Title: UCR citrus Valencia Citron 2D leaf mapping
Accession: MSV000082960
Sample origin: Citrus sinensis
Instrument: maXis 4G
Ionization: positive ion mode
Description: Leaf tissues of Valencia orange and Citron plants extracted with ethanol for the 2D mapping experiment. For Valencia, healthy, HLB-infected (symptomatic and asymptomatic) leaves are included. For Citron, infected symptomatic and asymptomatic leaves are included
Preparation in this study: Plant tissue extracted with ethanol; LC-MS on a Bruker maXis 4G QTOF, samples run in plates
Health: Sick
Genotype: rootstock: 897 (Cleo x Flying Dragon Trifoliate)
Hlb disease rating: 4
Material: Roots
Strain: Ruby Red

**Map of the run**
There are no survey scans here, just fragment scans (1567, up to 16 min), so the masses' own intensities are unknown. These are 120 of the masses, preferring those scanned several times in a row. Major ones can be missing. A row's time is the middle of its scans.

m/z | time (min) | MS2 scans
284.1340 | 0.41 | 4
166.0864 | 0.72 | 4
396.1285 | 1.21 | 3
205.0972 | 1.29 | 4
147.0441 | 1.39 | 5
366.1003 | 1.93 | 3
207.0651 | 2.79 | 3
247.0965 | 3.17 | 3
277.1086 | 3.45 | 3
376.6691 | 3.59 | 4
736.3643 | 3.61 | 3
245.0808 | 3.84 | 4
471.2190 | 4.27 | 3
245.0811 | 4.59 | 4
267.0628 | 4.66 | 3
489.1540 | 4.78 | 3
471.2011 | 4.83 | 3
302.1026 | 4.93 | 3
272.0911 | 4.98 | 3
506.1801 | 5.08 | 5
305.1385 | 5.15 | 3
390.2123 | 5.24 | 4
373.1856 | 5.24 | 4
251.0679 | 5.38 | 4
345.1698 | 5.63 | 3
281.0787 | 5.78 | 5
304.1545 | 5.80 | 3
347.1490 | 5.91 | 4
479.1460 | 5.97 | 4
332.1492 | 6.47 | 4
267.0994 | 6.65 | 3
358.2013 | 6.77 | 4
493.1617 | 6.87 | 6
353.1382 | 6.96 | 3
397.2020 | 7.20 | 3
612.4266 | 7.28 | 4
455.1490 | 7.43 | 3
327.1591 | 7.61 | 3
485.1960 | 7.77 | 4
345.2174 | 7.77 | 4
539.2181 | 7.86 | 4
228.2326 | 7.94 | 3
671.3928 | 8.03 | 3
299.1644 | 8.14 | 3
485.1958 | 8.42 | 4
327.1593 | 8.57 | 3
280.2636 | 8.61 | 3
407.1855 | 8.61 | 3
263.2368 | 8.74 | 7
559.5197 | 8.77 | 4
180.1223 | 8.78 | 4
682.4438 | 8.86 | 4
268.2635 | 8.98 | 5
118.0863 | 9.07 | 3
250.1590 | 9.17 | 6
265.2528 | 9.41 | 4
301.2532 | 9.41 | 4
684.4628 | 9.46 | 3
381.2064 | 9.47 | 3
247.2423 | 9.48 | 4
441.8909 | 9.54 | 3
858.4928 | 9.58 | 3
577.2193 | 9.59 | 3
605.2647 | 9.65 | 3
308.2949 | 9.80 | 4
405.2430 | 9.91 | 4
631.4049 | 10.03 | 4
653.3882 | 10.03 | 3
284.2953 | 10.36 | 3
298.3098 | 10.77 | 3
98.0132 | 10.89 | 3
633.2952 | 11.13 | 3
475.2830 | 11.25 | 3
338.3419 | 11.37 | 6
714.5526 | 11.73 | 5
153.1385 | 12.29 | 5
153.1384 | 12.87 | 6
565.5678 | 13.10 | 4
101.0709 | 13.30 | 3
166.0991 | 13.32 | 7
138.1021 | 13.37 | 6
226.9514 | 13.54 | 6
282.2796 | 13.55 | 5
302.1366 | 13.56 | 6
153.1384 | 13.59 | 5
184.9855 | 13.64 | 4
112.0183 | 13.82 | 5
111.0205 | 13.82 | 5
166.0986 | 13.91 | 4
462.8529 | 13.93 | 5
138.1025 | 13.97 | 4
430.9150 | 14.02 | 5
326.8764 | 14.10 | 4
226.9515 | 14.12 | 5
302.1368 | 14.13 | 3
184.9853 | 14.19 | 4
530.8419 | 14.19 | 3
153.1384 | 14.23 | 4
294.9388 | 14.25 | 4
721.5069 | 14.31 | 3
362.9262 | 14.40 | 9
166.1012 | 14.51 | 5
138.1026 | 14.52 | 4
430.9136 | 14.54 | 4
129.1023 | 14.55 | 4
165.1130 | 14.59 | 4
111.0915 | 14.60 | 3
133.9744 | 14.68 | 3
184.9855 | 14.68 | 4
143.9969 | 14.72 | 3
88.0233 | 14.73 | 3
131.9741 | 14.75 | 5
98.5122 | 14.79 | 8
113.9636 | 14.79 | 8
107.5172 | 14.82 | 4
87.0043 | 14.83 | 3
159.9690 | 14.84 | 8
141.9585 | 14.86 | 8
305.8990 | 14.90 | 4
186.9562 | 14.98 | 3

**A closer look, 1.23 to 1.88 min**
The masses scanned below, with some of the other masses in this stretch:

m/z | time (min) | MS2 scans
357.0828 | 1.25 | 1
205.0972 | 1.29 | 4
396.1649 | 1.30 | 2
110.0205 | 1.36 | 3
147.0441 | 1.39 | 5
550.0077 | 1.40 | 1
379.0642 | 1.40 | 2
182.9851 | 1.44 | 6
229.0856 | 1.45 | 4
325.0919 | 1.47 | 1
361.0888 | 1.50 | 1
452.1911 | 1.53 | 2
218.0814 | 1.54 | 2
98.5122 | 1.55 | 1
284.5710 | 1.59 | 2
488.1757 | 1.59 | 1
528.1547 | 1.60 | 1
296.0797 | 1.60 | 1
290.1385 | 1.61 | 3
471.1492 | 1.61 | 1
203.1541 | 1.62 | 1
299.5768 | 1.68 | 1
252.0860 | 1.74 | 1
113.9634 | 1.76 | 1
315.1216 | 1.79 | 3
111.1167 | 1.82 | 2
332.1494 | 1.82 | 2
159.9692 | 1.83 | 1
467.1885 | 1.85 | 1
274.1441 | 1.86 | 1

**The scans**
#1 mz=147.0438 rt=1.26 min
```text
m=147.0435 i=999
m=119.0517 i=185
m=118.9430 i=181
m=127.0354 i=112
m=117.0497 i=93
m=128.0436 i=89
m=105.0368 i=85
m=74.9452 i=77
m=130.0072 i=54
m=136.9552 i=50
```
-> The ion is C9H7O2+. This scan alone may not settle the call.

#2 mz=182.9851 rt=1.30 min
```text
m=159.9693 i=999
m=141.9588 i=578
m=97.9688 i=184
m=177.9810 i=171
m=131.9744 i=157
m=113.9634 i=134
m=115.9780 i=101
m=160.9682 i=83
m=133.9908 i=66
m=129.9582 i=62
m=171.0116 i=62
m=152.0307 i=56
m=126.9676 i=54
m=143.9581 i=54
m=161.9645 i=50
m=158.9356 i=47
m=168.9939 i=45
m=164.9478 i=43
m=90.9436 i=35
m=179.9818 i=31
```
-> Reads as inorganic or metal-containing ion.

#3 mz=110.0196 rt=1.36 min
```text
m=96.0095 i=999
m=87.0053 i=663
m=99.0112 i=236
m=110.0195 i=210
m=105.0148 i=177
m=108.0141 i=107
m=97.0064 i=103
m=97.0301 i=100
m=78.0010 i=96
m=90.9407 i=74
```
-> Reads as inorganic or metal-containing ion. This scan alone may not settle the call.

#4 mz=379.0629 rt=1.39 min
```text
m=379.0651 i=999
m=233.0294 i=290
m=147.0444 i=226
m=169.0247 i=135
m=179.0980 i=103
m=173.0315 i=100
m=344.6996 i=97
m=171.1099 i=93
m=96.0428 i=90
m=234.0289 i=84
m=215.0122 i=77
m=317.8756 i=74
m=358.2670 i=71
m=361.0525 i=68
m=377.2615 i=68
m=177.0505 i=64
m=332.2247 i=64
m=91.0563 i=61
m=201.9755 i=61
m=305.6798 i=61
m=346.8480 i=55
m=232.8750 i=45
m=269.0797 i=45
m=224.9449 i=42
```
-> Losses from the precursor: H2O to 361.0525. Best ion formula, uncertain: C15H16NaO10+. This scan alone may not settle the call.

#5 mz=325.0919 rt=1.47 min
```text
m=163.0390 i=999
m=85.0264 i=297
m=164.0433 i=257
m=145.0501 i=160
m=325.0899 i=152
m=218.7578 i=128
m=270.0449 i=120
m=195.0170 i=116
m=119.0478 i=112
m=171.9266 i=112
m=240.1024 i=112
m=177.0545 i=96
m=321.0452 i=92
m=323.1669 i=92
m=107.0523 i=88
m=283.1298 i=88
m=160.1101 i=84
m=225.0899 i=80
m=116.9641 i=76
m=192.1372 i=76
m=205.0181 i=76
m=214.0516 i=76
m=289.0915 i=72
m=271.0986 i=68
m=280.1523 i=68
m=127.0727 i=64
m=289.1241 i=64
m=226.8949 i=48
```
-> Losses from the precursor: C6H10O5 to 163.0390. Best ion formula, uncertain: C15H17O8+.

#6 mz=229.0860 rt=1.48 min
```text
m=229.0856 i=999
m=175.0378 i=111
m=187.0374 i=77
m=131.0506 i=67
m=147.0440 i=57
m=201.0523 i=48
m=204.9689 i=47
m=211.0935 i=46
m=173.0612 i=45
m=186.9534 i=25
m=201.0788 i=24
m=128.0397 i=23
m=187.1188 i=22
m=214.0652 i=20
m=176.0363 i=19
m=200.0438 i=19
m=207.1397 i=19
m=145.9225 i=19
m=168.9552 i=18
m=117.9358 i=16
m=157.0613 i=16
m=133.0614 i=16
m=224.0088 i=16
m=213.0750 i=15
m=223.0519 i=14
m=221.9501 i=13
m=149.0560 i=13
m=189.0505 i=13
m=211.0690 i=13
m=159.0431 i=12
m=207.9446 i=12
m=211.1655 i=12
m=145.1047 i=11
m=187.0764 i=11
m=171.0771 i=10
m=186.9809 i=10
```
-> The ion is C14H13O3+.

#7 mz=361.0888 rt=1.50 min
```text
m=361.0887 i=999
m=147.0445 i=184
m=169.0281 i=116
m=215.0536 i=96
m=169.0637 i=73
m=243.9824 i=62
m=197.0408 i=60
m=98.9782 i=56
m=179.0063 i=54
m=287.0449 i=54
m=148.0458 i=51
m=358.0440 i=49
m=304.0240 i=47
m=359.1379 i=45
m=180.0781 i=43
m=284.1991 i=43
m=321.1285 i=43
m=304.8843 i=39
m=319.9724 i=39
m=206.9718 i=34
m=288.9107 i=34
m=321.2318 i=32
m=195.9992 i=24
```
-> C16H18NaO8+; most likely C16H18O8 as [M+Na]+. No structure assigned.

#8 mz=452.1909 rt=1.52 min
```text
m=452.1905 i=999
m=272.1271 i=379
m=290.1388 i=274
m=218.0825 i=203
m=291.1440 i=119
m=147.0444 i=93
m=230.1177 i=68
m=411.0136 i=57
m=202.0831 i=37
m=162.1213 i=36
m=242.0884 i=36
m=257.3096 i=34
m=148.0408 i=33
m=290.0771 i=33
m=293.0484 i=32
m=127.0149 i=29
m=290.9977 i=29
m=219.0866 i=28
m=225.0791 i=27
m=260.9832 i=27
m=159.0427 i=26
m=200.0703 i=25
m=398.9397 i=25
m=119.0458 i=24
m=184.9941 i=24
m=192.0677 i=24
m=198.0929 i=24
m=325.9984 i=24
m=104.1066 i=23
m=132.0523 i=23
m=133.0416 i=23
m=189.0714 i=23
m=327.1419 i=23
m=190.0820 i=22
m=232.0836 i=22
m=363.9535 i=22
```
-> Losses from the precursor: C6H10O5 to 290.1388, C6H12O6 to 272.1271. The ion is C22H30NO9+. Class: Quinolines and derivatives. This scan alone may not settle the call.

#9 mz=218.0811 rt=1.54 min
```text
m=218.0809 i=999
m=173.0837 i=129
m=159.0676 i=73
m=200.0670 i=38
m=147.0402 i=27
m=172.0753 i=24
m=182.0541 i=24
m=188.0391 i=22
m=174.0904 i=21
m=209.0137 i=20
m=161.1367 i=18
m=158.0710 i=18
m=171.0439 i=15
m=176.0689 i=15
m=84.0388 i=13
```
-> Losses from the precursor: C2H2O to 176.0689, CO2 to 174.0904, CH2O2 to 172.0753. C12H12NO3+; most likely C12H11NO3 as [M+H]+. No structure assigned.

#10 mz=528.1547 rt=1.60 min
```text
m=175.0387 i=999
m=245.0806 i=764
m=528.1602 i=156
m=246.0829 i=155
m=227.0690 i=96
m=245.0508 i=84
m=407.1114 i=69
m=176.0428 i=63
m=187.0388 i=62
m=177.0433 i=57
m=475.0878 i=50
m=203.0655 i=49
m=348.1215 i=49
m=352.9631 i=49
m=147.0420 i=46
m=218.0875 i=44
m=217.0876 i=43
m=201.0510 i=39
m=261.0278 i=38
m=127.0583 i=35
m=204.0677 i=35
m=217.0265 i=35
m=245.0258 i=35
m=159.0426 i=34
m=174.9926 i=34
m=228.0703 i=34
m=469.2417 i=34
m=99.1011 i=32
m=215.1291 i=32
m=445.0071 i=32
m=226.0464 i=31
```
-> Best ion formula, uncertain: C23H30NO11S+.

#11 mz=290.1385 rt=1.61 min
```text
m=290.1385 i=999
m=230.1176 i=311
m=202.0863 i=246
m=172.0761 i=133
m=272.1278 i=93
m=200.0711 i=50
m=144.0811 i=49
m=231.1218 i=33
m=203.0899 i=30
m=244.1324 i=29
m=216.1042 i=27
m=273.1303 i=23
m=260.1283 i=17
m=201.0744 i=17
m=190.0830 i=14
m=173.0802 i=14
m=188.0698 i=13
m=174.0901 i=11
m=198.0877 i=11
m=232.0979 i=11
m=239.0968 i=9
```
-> C16H20NO4+; most likely C16H19NO4 as [M+H]+. No structure assigned.

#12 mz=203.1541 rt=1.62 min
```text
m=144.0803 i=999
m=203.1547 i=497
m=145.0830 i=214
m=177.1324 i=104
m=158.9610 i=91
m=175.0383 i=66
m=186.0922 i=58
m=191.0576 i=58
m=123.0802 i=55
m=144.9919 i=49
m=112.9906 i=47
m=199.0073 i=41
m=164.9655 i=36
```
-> Losses from the precursor: C3H9N to 144.0803. Best ion formula, uncertain: C13H19N2+. Class: Indoles and derivatives.

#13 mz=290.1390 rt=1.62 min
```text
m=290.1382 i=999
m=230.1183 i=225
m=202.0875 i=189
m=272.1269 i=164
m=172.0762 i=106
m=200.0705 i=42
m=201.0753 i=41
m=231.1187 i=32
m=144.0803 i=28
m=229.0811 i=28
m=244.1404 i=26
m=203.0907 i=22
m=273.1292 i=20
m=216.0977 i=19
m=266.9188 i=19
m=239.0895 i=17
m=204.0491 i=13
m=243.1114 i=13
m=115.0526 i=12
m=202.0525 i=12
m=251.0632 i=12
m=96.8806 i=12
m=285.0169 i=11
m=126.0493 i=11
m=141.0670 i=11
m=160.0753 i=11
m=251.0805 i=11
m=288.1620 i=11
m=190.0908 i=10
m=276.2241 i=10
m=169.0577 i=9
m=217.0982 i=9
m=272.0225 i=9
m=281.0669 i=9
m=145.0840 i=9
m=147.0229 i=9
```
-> C16H20NO4+; most likely C16H19NO4 as [M+H]+. No structure assigned.

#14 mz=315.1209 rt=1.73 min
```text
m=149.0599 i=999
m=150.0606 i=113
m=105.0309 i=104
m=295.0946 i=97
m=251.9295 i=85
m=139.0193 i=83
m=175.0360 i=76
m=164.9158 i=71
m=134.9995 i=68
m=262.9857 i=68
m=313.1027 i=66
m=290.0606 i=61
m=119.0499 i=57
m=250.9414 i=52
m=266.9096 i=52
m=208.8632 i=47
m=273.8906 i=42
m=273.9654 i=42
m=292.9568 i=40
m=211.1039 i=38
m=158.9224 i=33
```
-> [M+H]+ of C18H18O5; best candidate, uncertain: Diethylene glycol dibenzoate, O=C(OCCOCCOC(=O)c1ccccc1)c1ccccc1. This scan alone may not settle the call.
Structure candidates for C18H18O5 [M+H]+, most likely first: Diethylene glycol dibenzoate, O=C(OCCOCCOC(=O)c1ccccc1)c1ccccc1 53% | something else 47%

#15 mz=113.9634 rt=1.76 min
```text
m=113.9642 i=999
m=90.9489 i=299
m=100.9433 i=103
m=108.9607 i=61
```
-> Reads as inorganic or metal-containing ion.

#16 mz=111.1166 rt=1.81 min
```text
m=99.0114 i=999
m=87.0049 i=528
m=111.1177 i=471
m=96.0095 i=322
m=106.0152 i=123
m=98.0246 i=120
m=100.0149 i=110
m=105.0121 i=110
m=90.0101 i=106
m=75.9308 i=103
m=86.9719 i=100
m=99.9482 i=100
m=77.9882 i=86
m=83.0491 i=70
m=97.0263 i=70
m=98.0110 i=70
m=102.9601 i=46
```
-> Best ion formula, uncertain: C8H15+. This scan alone may not settle the call. Much of the strong signal is not assigned to this ion.

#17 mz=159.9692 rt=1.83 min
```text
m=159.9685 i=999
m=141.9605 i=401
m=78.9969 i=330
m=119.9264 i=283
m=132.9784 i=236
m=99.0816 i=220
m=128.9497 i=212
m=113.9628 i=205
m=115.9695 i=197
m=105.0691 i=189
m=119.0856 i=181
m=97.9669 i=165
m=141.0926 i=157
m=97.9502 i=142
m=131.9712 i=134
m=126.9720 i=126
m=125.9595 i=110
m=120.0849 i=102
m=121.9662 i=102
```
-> Losses from the precursor: CH2O2 to 113.9628. Best ion formula, uncertain: C4H2NO4S+. The call may need more than this one scan.

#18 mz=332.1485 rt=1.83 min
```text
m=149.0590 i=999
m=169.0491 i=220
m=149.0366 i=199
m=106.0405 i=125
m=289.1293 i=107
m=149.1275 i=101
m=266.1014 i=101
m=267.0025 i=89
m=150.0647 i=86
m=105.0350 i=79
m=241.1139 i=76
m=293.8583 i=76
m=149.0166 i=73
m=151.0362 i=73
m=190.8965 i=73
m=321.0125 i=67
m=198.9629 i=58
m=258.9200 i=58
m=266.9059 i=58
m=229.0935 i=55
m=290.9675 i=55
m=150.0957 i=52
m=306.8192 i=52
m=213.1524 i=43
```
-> [M+NH4]+ of C18H18O5, probably Diethylene glycol dibenzoate, O=C(OCCOCCOC(=O)c1ccccc1)c1ccccc1. This scan alone may not settle the call.
Structure candidates for C18H18O5 [M+NH4]+, most likely first: Diethylene glycol dibenzoate, O=C(OCCOCCOC(=O)c1ccccc1)c1ccccc1 73% | something else 27%

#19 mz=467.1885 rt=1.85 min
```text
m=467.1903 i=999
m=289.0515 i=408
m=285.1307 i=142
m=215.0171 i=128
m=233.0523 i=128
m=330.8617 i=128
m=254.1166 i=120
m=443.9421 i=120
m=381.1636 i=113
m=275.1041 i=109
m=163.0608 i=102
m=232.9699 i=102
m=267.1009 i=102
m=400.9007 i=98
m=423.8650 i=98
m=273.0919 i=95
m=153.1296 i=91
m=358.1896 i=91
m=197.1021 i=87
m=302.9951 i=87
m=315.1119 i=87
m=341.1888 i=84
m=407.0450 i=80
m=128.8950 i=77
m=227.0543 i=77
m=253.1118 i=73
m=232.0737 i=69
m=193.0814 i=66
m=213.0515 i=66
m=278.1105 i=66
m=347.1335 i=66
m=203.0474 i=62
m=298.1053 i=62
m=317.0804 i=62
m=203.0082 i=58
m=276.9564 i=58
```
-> Best ion formula, uncertain: C21H32NaO10+. Another ion of the same compound would help confirm this.

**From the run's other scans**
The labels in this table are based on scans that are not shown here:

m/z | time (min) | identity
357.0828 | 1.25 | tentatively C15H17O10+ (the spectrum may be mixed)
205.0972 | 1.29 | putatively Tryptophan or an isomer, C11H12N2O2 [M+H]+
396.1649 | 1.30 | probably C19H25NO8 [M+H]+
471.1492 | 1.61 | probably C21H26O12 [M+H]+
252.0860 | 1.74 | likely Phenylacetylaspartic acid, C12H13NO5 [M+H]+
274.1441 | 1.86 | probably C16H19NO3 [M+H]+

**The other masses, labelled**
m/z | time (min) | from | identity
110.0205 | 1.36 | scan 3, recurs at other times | probably an inorganic or metal-containing ion (perhaps background, or a peak's tail)
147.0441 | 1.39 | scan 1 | probably C9H7O2+
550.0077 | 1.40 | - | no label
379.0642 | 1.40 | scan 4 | tentatively C15H16NaO10+
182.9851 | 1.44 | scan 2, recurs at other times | probably an inorganic or metal-containing ion (perhaps background, or a peak's tail)
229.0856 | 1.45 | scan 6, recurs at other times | probably C14H13O3+ (perhaps background, or a peak's tail)
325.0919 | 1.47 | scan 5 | tentatively C15H17O8+
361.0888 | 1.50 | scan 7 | probably C16H18O8 [M+Na]+
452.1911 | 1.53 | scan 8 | probably C22H30NO9+
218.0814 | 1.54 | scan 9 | probably C12H11NO3 [M+H]+
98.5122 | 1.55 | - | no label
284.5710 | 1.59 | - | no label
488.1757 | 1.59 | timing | probably [M+NH4]+ of the molecule that gives 471.1492 (C21H26O12)
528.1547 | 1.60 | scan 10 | tentatively C23H30NO11S+
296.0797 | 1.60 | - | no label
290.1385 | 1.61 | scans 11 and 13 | probably C16H19NO4 [M+H]+
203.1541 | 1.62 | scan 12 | tentatively C13H19N2+
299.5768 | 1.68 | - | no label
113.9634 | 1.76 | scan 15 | probably an inorganic or metal-containing ion
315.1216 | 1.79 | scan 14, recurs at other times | tentatively Diethylene glycol dibenzoate, C18H18O5 [M+H]+, usually a lab contaminant (perhaps background, or a peak's tail)
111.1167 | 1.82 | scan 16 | tentatively C8H15+ (the spectrum may be mixed)
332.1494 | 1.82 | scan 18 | likely Diethylene glycol dibenzoate, C18H18O5 [M+NH4]+, usually a lab contaminant
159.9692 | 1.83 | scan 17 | tentatively C4H2NO4S+
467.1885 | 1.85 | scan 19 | tentatively C21H32NaO10+

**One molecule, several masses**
- At 1.61 min, 2 masses probably come from one molecule, C21H26O12: 471.1492 [M+H]+ and 488.1757 [M+NH4]+.